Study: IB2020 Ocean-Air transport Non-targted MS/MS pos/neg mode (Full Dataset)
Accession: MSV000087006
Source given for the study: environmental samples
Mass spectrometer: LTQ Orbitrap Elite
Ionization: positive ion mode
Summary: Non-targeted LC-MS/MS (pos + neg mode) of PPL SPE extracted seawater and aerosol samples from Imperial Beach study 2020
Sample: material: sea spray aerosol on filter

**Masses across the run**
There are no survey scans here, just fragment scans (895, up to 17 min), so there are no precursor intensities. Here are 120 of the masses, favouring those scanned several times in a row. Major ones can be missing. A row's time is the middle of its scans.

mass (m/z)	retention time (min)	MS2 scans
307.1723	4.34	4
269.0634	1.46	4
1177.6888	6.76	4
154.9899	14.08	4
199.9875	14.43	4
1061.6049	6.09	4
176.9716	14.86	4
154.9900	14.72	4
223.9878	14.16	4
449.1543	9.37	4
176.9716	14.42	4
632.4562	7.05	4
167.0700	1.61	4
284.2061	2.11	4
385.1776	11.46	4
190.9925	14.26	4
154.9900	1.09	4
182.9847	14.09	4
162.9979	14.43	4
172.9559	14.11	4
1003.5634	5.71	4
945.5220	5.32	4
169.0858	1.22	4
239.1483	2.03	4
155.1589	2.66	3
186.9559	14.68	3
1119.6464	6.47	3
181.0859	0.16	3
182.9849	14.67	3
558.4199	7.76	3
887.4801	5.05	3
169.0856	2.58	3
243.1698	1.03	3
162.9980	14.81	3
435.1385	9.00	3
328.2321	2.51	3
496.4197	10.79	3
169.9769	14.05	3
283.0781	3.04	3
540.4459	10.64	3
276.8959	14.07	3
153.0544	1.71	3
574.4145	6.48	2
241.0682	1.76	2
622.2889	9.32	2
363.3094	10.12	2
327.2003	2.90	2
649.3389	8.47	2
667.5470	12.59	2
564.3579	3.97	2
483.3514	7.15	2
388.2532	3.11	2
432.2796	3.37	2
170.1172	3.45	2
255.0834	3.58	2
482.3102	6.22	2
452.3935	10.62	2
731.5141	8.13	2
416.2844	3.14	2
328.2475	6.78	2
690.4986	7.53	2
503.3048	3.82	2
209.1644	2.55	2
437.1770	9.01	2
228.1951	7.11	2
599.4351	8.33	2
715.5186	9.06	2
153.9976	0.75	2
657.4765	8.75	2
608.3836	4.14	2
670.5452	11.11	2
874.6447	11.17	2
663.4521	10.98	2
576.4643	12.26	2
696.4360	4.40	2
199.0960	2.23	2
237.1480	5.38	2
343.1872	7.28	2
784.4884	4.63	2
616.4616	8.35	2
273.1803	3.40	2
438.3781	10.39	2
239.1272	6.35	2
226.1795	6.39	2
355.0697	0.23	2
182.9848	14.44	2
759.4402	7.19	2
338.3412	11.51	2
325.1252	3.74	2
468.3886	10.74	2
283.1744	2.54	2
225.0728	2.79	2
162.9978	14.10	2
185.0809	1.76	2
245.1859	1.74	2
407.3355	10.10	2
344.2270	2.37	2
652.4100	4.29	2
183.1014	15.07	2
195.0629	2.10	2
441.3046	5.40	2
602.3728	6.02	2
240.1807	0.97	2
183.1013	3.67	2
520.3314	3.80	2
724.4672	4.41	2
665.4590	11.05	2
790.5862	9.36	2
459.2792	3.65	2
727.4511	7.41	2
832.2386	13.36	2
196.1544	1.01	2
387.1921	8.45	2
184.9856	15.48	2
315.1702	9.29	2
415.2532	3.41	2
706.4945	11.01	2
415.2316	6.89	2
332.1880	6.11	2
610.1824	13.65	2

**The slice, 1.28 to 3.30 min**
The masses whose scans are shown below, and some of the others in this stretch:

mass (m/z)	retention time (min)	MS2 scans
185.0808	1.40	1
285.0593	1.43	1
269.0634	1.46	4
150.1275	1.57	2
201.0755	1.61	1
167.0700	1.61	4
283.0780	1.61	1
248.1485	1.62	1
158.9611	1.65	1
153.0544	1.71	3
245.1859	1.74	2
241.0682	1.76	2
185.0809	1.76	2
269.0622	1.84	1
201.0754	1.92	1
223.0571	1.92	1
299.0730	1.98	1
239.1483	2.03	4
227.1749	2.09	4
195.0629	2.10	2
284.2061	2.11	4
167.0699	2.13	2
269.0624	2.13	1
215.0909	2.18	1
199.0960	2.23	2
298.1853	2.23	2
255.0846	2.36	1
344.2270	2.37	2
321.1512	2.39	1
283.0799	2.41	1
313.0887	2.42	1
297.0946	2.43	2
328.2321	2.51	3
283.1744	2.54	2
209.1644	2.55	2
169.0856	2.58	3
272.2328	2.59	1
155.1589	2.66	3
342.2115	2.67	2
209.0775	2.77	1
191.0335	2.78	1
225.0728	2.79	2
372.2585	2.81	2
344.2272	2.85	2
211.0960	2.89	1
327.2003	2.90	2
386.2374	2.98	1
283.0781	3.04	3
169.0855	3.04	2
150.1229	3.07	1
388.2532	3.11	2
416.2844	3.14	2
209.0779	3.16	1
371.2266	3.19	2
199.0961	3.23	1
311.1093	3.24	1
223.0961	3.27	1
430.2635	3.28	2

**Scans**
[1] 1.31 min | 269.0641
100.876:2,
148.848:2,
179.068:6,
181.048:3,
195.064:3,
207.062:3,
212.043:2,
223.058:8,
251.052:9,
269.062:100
Neutral losses: CH2O2 to 223.058, C2H2O3 to 195.064.

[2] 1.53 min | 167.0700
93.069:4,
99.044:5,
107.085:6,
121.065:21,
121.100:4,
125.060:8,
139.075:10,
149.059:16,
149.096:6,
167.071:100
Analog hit: 3,4-dihydroxyphenylglycol | OCC(O)c1ccc(O)c(O)c1 | [M+H-H2O]+ | delta +14.0157 | +CH2. Ion formula C9H11O3+. The link is tentative.
Fragment ions: 167.071: C9H11O3+ precursor; 149.059: C9H9O2+ (loss of H2O); 139.075: C8H11O2+ (loss of CO); 125.060: C7H9O2+ (loss of C2H2O); 121.065: C8H9O+ (loss of CH2O2); 93.069: C7H9+ (loss of C2H2O3)

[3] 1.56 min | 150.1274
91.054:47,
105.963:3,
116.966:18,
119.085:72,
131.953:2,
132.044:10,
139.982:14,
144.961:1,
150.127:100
Composition C10H16N+; not identified further. Likely class: Benzene and substituted derivatives.
Fragment ions: 150.127: C10H16N+ precursor; 119.085: C9H11+ (loss of CH5N); 91.054: C7H7+ (loss of C3H9N)

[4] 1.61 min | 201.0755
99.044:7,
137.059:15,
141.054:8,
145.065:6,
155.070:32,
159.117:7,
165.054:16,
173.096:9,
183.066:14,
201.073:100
Tentative formulas, best first: C9H13O5+ 0.92. The first would be C9H12O5 as [M+H]+. Assuming C9H13O5+: peaks explained: 165.054 C9H9O3+, 155.070 C8H11O3+, 141.054 C7H9O3+, 137.059 C8H9O2+, 99.044 C5H7O2+. Neutral losses: 2 H2O to 165.054, CH2O2 to 155.070, C2H4O2 to 141.054, CH2O2 + H2O to 137.059.

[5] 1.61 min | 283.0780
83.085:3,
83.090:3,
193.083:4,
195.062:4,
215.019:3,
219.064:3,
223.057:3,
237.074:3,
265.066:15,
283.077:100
Tentative composition C11H16NaO7+.

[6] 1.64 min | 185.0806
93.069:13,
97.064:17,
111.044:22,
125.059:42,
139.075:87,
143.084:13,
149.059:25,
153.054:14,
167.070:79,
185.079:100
Ion C9H13O4+, likely [M+H]+ of C9H12O4; structure open.
Fragment ions: 185.079: C9H13O4+ precursor; 167.070: C9H11O3+ (loss of H2O); 153.054: C8H9O3+ (loss of CH4O); 149.059: C9H9O2+ (loss of 2 H2O); 139.075: C8H11O2+ (loss of CH2O2); 125.059: C7H9O2+ (loss of C2H4O2); 111.044: C6H7O2+ (loss of C3H6O2); 97.064: C6H9O+ (loss of C3H4O3); 93.069: C7H9+ (loss of C2H4O4)

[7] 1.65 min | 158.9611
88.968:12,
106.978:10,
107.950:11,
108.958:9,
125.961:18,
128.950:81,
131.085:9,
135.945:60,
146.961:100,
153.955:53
Reads as inorganic or metal-containing ion.

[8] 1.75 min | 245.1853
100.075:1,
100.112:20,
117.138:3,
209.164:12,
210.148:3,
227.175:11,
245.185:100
Ion C12H25N2O3+, likely [M+H]+ of C12H24N2O3; structure open.
Fragment ions: 245.185: C12H25N2O3+ precursor; 227.175: C12H23N2O2+ (loss of H2O); 210.148: C12H20NO2+ (loss of H2O + NH3); 209.164: C12H21N2O+ (loss of 2 H2O); 117.138: C6H17N2+; 100.112: C6H14N+; 100.075: C5H10NO+
Ranked candidates for C12H24N2O3 [M+H]+: 6-(6-aminohexylamino)-6-oxohexanoic acid, NCCCCCCNC(=O)CCCCC(=O)O (in silico), p=0.22; something else, p=0.78

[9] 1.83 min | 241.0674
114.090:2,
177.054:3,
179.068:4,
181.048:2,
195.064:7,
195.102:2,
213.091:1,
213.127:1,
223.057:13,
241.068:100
Ion C9H14NaO6+, likely [M+Na]+ of C9H14O6; structure open.
Fragment ions: 241.068: C9H14NaO6+ precursor; 223.057: C9H12NaO5+ (loss of H2O); 179.068: C8H12NaO3+ (loss of CH2O3)
Ranked candidates for C9H14O6 [M+Na]+: O=C(O)C1(O)C=C(CCO)C(O)C(O)C1, p=0.19; something else, p=0.81

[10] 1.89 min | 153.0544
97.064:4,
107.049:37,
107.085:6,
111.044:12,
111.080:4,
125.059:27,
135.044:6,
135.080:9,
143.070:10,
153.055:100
Composition C8H9O3+; not identified further.
Fragment ions: 153.055: C8H9O3+ precursor; 135.044: C8H7O2+ (loss of H2O); 125.059: C7H9O2+ (loss of CO); 111.044: C6H7O2+ (loss of C2H2O); 107.049: C7H7O+ (loss of CH2O2); 97.064: C6H9O+ (loss of C2O2)

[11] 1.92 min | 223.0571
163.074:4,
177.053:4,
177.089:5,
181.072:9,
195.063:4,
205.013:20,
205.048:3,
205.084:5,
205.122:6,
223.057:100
Composition C9H12NaO5+; not identified further. This ion alone may not settle the call.

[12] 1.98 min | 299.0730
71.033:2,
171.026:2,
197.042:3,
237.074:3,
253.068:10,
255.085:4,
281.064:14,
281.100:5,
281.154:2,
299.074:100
Composition C11H16NaO8+; not identified further. A better scan would help confirm this.

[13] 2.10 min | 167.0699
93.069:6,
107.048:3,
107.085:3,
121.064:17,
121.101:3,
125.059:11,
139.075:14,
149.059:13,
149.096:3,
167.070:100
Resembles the [M+H-H2O]+ spectrum of 3,4-dihydroxyphenylglycol (OCC(O)c1ccc(O)c(O)c1, m/z 153.0546); the precursor differs by +CH2. That gives C9H11O3+. Likely change: one more CH2 (methylated form or homolog). The formula is firmer than the structure.
Fragment ions: 167.070: C9H11O3+ precursor; 149.059: C9H9O2+ (loss of H2O); 139.075: C8H11O2+ (loss of CO); 125.059: C7H9O2+ (loss of C2H2O); 121.064: C8H9O+ (loss of CH2O2); 107.048: C7H7O+ (loss of C2H4O2); 93.069: C7H9+ (loss of C2H2O3)

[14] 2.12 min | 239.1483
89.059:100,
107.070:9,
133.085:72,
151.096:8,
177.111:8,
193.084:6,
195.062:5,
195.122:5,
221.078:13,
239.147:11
[M+H]+ of C10H22O6; best candidate, uncertain: pentaethylene glycol, OCCOCCOCCOCCOCCO. Likely class: Organooxygen compounds.
Fragment ions: 239.147: C10H23O6+ precursor; 195.122: C8H19O5+ (loss of C2H4O); 177.111: C8H17O4+ (loss of C2H6O2); 151.096: C6H15O4+ (loss of C4H8O2); 133.085: C6H13O3+; 107.070: C4H11O3+; 89.059: C4H9O2+
Ranked candidates for C10H22O6 [M+H]+: pentaethylene glycol, OCCOCCOCCOCCOCCO, p=0.60; something else, p=0.40

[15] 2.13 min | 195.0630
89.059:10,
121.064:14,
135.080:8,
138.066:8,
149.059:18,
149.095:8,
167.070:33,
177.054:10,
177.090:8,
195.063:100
Tentative composition C8H12NaO4+. The call may need more than this one scan.

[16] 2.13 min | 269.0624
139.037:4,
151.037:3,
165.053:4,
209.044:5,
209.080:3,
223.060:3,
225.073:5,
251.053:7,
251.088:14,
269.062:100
Composition C10H14NaO7+; not identified further. A better scan would help confirm this.

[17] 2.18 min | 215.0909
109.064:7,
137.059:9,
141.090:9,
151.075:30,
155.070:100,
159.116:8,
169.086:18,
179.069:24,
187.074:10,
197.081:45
Tentative formulas, best first: C10H15O5+ 0.95. The first would be C10H14O5 as [M+H]+. Assuming C10H15O5+: assigned product ions: 197.081 C10H13O4+, 179.069 C10H11O3+, 169.086 C9H13O3+, 155.070 C8H11O3+, 151.075 C9H11O2+, 141.090 C8H13O2+, 137.059 C8H9O2+, 109.064 C7H9O+. Neutral losses: H2O to 197.081, 2 H2O to 179.069, C2H4O2 to 155.070, CH2O2 + H2O to 151.075.

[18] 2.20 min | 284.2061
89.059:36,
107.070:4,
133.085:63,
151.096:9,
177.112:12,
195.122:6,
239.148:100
Ion C12H30NO6+, likely [M+NH4]+ of C12H26O6; structure open.
Fragment ions: 239.148: C10H23O6+ (loss of C2H7N); 195.122: C8H19O5+ (loss of C4H11NO); 151.096: C6H15O4+; 133.085: C6H13O3+; 89.059: C4H9O2+
Ranked candidates for C12H26O6 [M+NH4]+: 3,6,9,12,15-Pentaoxaheptadecan-1-ol, CCOCCOCCOCCOCCOCCO, p=0.52; something else, p=0.48

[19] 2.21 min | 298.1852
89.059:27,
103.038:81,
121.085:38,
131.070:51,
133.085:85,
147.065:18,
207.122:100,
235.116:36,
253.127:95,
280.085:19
Ion C12H28NO7+, likely [M+NH4]+ of C12H24O7; structure open. Likely class: Carboxylic acids and derivatives.
Fragment ions: 253.127: C10H21O7+ (loss of C2H7N); 235.116: C10H19O6+; 207.122: C9H19O5+ (loss of C3H9NO2); 147.065: C6H11O4+; 133.085: C6H13O3+; 131.070: C6H11O3+; 121.085: C5H13O3+; 103.038: C4H7O3+; 89.059: C4H9O2+
Ranked candidates for C12H24O7 [M+NH4]+: CCOC(=O)COCCOCCOCCOCCO, p=0.48; something else, p=0.52

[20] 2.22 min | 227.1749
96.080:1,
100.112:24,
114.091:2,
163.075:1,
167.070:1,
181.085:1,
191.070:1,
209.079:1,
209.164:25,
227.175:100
Composition C12H23N2O2+; not identified further.
Fragment ions: 227.175: C12H23N2O2+ precursor; 209.164: C12H21N2O+ (loss of H2O); 114.091: C6H12NO+; 100.112: C6H14N+; 96.080: C6H10N+

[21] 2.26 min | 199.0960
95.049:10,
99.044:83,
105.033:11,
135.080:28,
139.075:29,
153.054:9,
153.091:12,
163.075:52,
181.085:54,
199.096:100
Ion C10H15O4+, likely [M+H]+ of C10H14O4; structure open.
Fragment ions: 199.096: C10H15O4+ precursor; 181.085: C10H13O3+ (loss of H2O); 163.075: C10H11O2+ (loss of 2 H2O); 153.091: C9H13O2+ (loss of CH2O2); 153.054: C8H9O3+ (loss of C2H6O); 139.075: C8H11O2+ (loss of C2H4O2); 135.080: C9H11O+ (loss of CH2O2 + H2O); 105.033: C7H5O+; 99.044: C5H7O2+; 95.049: C6H7O+
Ranked candidates for C10H14O4 [M+H]+: 1-(2-methyl-5-oxooxolan-2-yl)pentane-1,4-dione, CC(=O)CCC(=O)C1(C)CCC(=O)O1, p=0.20; something else, p=0.80

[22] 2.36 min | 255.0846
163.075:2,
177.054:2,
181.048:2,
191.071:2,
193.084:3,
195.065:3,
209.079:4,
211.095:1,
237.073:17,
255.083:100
Ion C10H16NaO6+, likely [M+Na]+ of C10H16O6; structure open.
Fragment ions: 255.083: C10H16NaO6+ precursor; 237.073: C10H14NaO5+ (loss of H2O); 195.065: C10H11O4+; 181.048: C9H9O4+; 177.054: C10H9O3+; 163.075: C10H11O2+

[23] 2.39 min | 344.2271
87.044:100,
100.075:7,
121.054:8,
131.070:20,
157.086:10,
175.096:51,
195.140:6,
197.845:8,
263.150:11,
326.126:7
[M+NH4]+ of C14H30O8; best candidate, uncertain: heptaethylene glycol, OCCOCCOCCOCCOCCOCCOCCO.
Fragment ions: 175.096: C8H15O4+; 157.086: C8H13O3+; 131.070: C6H11O3+; 87.044: C4H7O2+
Ranked candidates for C14H30O8 [M+NH4]+: heptaethylene glycol, OCCOCCOCCOCCOCCOCCOCCO, p=0.64; something else, p=0.36

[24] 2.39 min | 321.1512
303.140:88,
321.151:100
Tentative composition C12H26NaO8+.
Fragment ions: 321.151: C12H26NaO8+ precursor; 303.140: C12H24NaO7+ (loss of H2O)

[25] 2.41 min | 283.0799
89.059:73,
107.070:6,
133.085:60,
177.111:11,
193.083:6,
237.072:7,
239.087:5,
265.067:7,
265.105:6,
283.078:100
Tentative formulas, best first: C13H15O7+ 0.69. The first would be C13H14O7 as [M+H]+. Fragments with one fitting formula: 133.085 C6H13O3+, 107.070 C4H11O3+, 89.059 C4H9O2+. Possible markers: 133.085 (polyethylene glycol unit), 89.059 (polyethylene glycol unit).

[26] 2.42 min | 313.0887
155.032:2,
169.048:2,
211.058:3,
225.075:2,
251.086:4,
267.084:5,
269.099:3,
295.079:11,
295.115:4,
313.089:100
Ion C12H18NaO8+, likely [M+Na]+ of C12H18O8; structure open.

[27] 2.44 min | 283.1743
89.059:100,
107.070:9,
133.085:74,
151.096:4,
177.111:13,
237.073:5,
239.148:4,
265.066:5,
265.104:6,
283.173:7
C12H26O7, seen as [M+H]+. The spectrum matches Hexaethylene glycol, OCCOCCOCCOCCOCCOCCO (MSI level 2).
Fragment ions: 283.173: C12H27O7+ precursor; 239.148: C10H23O6+ (loss of C2H4O); 177.111: C8H17O4+ (*CCOCCOCCOCCO); 151.096: C6H15O4+ (*OCCOCCOCCO); 133.085: C6H13O3+ (*CCOCCOCCO); 89.059: C4H9O2+ (*CCOCCO)

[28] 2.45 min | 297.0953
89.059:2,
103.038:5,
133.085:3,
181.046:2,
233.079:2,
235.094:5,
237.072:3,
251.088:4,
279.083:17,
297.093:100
Neutral losses: CH2O2 + H2O to 233.079. Fragments with one fitting formula: 103.038 C4H7O3+, 89.059 C4H9O2+.

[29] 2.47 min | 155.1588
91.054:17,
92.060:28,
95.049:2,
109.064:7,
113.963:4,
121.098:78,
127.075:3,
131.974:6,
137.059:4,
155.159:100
Unknown.

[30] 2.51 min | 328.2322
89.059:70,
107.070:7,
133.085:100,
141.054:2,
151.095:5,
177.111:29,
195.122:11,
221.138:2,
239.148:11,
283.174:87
[M+NH4]+ of C14H30O7; best candidate, uncertain: CCOCCOCCOCCOCCOCCOCCO. Likely class: Organooxygen compounds.
Fragment ions: 283.174: C12H27O7+ (loss of C2H7N); 239.148: C10H23O6+ (loss of C4H11NO); 195.122: C8H19O5+; 177.111: C8H17O4+; 151.095: C6H15O4+; 133.085: C6H13O3+; 107.070: C4H11O3+; 89.059: C4H9O2+
Ranked candidates for C14H30O7 [M+NH4]+: CCOCCOCCOCCOCCOCCOCCO, p=0.62; something else, p=0.38

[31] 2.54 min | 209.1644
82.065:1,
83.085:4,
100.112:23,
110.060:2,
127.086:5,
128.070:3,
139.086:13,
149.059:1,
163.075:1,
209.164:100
Composition C12H21N2O+; not identified further.
Fragment ions: 209.164: C12H21N2O+ precursor; 139.086: C7H11N2O+ (loss of C5H10); 127.086: C6H11N2O+ (loss of C6H10); 110.060: C6H8NO+ (loss of C6H13N); 100.112: C6H14N+; 83.085: C6H11+

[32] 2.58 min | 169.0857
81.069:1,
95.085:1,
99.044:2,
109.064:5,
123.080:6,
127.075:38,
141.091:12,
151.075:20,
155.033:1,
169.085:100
Ion C9H13O3+, likely [M+H]+ of C9H12O3; structure open.
Fragment ions: 169.085: C9H13O3+ precursor; 151.075: C9H11O2+ (loss of H2O); 141.091: C8H13O2+ (loss of CO); 127.075: C7H11O2+ (loss of C2H2O); 123.080: C8H11O+ (loss of CH2O2); 109.064: C7H9O+ (loss of C2H4O2); 99.044: C5H7O2+ (loss of C4H6O)
Ranked candidates for C9H12O3 [M+H]+: 3-methyl-4,7-dioxooct-2-enal, CC(=O)CCC(=O)C(C)=CC=O, p=0.06; 3-acetyl-4-methylhex-3-ene-2,5-dione, CC(=O)C(C)=C(C(C)=O)C(C)=O, p=0.05; 4-acetylhept-3-ene-2,6-dione, CC(=O)C=C(CC(C)=O)C(C)=O, p=0.04; CC(=O)C1=C(C)OC2OCCC12, p=0.04; something else, p=0.81

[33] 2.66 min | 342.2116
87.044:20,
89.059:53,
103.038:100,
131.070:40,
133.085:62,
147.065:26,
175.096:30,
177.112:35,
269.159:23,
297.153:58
Tentatively CCOC(=O)COCCOCCOCCOCCOCCO or a related isomer (C14H28O8, [M+NH4]+).
Fragment ions: 297.153: C12H25O8+ (loss of C2H7N); 269.159: C11H25O7+ (loss of C3H7NO); 177.112: C8H17O4+; 175.096: C8H15O4+; 147.065: C6H11O4+; 133.085: C6H13O3+; 131.070: C6H11O3+; 103.038: C4H7O3+; 89.059: C4H9O2+; 87.044: C4H7O2+
Ranked candidates for C14H28O8 [M+NH4]+: CCOC(=O)COCCOCCOCCOCCOCCO, p=0.42; something else, p=0.58

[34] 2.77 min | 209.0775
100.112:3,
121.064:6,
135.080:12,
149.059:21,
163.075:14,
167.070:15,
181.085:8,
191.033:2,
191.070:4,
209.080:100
Ion C11H13O4+, likely [M+H]+ of C11H12O4; structure open.
Fragment ions: 209.080: C11H13O4+ precursor; 191.070: C11H11O3+ (loss of H2O); 181.085: C10H13O3+ (loss of CO); 167.070: C9H11O3+ (loss of C2H2O); 163.075: C10H11O2+ (loss of CH2O2); 149.059: C9H9O2+ (loss of C2H4O2); 135.080: C9H11O+ (loss of C2H2O3); 121.064: C8H9O+ (loss of C3H4O3)

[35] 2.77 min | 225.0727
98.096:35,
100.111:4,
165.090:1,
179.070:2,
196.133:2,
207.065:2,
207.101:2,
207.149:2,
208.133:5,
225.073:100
Composition C9H14NaO5+; not identified further. A better scan would help confirm this.

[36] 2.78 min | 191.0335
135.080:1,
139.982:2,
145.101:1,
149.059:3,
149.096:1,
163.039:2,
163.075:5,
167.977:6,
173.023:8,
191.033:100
Ion C10H7O4+, likely [M+H]+ of C10H6O4; structure open.

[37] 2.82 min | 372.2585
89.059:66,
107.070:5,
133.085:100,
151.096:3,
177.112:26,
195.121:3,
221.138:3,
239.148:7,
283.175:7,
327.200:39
Ion C16H38NO8+, likely [M+NH4]+ of C16H34O8; structure open. Likely class: Organooxygen compounds.
Fragment ions: 327.200: C14H31O8+ (loss of C2H7N); 283.175: C12H27O7+ (loss of C4H11NO); 239.148: C10H23O6+; 177.112: C8H17O4+; 133.085: C6H13O3+; 107.070: C4H11O3+; 89.059: C4H9O2+
Ranked candidates for C16H34O8 [M+NH4]+: CCOCCOCCOCCOCCOCCOCCOCCO, p=0.20; something else, p=0.80

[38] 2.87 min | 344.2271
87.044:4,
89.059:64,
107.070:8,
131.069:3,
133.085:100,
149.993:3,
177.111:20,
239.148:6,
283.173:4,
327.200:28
C14H30O8, seen as [M+NH4]+; assigned to heptaethylene glycol, OCCOCCOCCOCCOCCOCCOCCO.
Fragment ions: 327.200: C14H31O8+ (loss of NH3); 283.173: C12H27O7+ (*OCCOCCOCCOCCOCCOCCO); 239.148: C10H23O6+ (*OCCOCCOCCOCCOCCO); 177.111: C8H17O4+ (*CCOCCOCCOCCO); 133.085: C6H13O3+ (*CCOCCOCCO); 107.070: C4H11O3+ (*OCCOCCO); 89.059: C4H9O2+ (*CCOCCO)
Ranked candidates for C14H30O8 [M+NH4]+: heptaethylene glycol, OCCOCCOCCOCCOCCOCCOCCO, p=0.95; something else, p=0.05

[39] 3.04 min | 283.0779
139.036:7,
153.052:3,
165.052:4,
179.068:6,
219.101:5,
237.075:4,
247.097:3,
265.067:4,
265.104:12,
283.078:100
Ion C11H16NaO7+, likely [M+Na]+ of C11H16O7; structure open.
Fragment ions: 283.078: C11H16NaO7+ precursor; 265.067: C11H14NaO6+ (loss of H2O); 179.068: C8H12NaO3+; 165.052: C7H10NaO3+; 153.052: C6H10NaO3+; 139.036: C5H8NaO3+

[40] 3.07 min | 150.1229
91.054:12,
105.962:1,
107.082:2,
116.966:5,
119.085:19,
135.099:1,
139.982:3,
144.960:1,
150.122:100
Reads as inorganic or metal-containing ion. A better scan would help confirm this.

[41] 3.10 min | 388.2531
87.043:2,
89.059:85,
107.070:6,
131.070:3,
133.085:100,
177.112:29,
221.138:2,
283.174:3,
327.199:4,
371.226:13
Likely Octaethylene glycol, OCCOCCOCCOCCOCCOCCOCCOCCO (C16H34O9, [M+NH4]+). Likely class: Organooxygen compounds.
Fragment ions: 371.226: C16H35O9+ (loss of NH3); 177.112: C8H17O4+ (*CCOCCOCCOCCO); 133.085: C6H13O3+ (*CCOCCOCCO); 107.070: C4H11O3+ (*OCCOCCO); 89.059: C4H9O2+ (*CCOCCO)
Ranked candidates for C16H34O9 [M+NH4]+: Octaethylene glycol, OCCOCCOCCOCCOCCOCCOCCOCCO, p=0.90; something else, p=0.10

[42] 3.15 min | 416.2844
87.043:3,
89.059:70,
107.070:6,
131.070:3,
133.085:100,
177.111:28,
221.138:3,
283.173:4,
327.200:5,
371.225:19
Ion C18H42NO9+, likely [M+NH4]+ of C18H38O9; structure open.
Fragment ions: 371.225: C16H35O9+ (loss of C2H7N); 327.200: C14H31O8+ (loss of C4H11NO); 177.111: C8H17O4+; 133.085: C6H13O3+; 107.070: C4H11O3+; 89.059: C4H9O2+
Ranked candidates for C18H38O9 [M+NH4]+: 3,6,9,12,15,18,21,24-octaoxahexacosan-1-ol, CCOCCOCCOCCOCCOCCOCCOCCOCCO, p=0.41; something else, p=0.59

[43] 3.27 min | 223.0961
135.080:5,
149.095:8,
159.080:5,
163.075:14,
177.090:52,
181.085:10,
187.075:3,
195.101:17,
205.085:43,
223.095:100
Composition C12H15O4+; not identified further.
Fragment ions: 223.095: C12H15O4+ precursor; 205.085: C12H13O3+ (loss of H2O); 195.101: C11H15O3+ (loss of CO); 187.075: C12H11O2+ (loss of 2 H2O); 181.085: C10H13O3+ (loss of C2H2O); 177.090: C11H13O2+ (loss of CH2O2); 163.075: C10H11O2+ (loss of C2H4O2); 159.080: C11H11O+ (loss of CH2O2 + H2O); 149.095: C10H13O+ (loss of C2H2O3); 135.080: C9H11O+ (loss of C3H4O3)

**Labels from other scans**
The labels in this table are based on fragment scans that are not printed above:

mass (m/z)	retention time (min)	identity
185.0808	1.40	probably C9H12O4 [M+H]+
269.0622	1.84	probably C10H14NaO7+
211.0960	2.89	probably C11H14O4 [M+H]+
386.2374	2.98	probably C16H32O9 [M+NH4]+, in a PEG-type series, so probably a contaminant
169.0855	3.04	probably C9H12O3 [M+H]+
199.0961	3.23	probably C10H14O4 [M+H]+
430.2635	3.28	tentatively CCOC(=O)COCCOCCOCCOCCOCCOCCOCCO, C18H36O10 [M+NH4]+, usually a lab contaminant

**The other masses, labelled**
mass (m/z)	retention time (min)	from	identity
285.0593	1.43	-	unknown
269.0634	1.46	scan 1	unknown
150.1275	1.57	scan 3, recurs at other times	C10H16N+ (perhaps background, or a peak's tail)
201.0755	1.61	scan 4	unknown
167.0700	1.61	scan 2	C9H11O3+
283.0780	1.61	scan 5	tentatively C11H16NaO7+
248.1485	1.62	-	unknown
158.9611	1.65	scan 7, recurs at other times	probably an inorganic or metal-containing ion (perhaps background, or a peak's tail)
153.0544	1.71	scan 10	C8H9O3+
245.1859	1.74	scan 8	probably C12H24N2O3 [M+H]+
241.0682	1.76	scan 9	probably C9H14O6 [M+Na]+
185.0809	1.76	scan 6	probably C9H12O4 [M+H]+
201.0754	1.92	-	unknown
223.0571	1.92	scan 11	probably C9H12NaO5+
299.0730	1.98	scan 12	probably C11H16NaO8+
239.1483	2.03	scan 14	tentatively pentaethylene glycol, C10H22O6 [M+H]+, usually a lab contaminant
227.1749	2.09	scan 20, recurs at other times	C12H23N2O2+ (perhaps background, or a peak's tail)
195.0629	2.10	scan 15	tentatively C8H12NaO4+
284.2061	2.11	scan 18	probably C12H26O6 [M+NH4]+, in a PEG-type series, so probably a contaminant
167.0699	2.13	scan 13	C9H11O3+
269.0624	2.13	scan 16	probably C10H14NaO7+
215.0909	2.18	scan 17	unknown
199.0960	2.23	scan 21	probably C10H14O4 [M+H]+
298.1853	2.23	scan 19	probably C12H24O7 [M+NH4]+, in a PEG-type series, so probably a contaminant
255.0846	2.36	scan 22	probably C10H16O6 [M+Na]+
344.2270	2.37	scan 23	tentatively heptaethylene glycol, C14H30O8 [M+NH4]+, usually a lab contaminant
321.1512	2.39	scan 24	tentatively C12H26NaO8+
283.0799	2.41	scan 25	unknown
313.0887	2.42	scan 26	probably C12H18O8 [M+Na]+
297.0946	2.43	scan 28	unknown
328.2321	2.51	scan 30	tentatively CCOCCOCCOCCOCCOCCOCCO, C14H30O7 [M+NH4]+, usually a lab contaminant
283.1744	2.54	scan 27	putatively Hexaethylene glycol, C12H26O7 [M+H]+, usually a lab contaminant
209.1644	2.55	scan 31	C12H21N2O+
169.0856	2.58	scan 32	probably C9H12O3 [M+H]+
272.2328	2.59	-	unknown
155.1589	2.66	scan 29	unknown
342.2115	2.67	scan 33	tentatively CCOC(=O)COCCOCCOCCOCCOCCO or an isomer, C14H28O8 [M+NH4]+, usually a lab contaminant
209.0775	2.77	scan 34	probably C11H12O4 [M+H]+
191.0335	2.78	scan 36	probably C10H6O4 [M+H]+
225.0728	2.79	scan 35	probably C9H14NaO5+
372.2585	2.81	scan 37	probably C16H34O8 [M+NH4]+, in a PEG-type series, so probably a contaminant
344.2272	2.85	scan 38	heptaethylene glycol, C14H30O8 [M+NH4]+, usually a lab contaminant
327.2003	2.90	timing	probably [M+H]+ of the molecule that gives 344.2272 (heptaethylene glycol), usually a lab contaminant
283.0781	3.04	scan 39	probably C11H16O7 [M+Na]+
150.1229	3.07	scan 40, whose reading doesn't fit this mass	unknown
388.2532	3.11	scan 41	likely Octaethylene glycol, C16H34O9 [M+NH4]+, usually a lab contaminant
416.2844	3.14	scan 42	probably C18H38O9 [M+NH4]+, in a PEG-type series, so probably a contaminant
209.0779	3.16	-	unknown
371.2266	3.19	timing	probably [M+H]+ of the molecule that gives 388.2532 (likely Octaethylene glycol), usually a lab contaminant
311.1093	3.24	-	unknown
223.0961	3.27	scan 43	C12H15O4+

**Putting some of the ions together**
- At 2.85 min, 2 masses probably come from one molecule, heptaethylene glycol (C14H30O8), usually a lab contaminant: 344.2272 [M+NH4]+ and 327.2003 [M+H]+.
- At 3.11 min, 2 masses probably come from one molecule, likely Octaethylene glycol (C16H34O9), usually a lab contaminant: 388.2532 [M+NH4]+ and 371.2266 [M+H]+.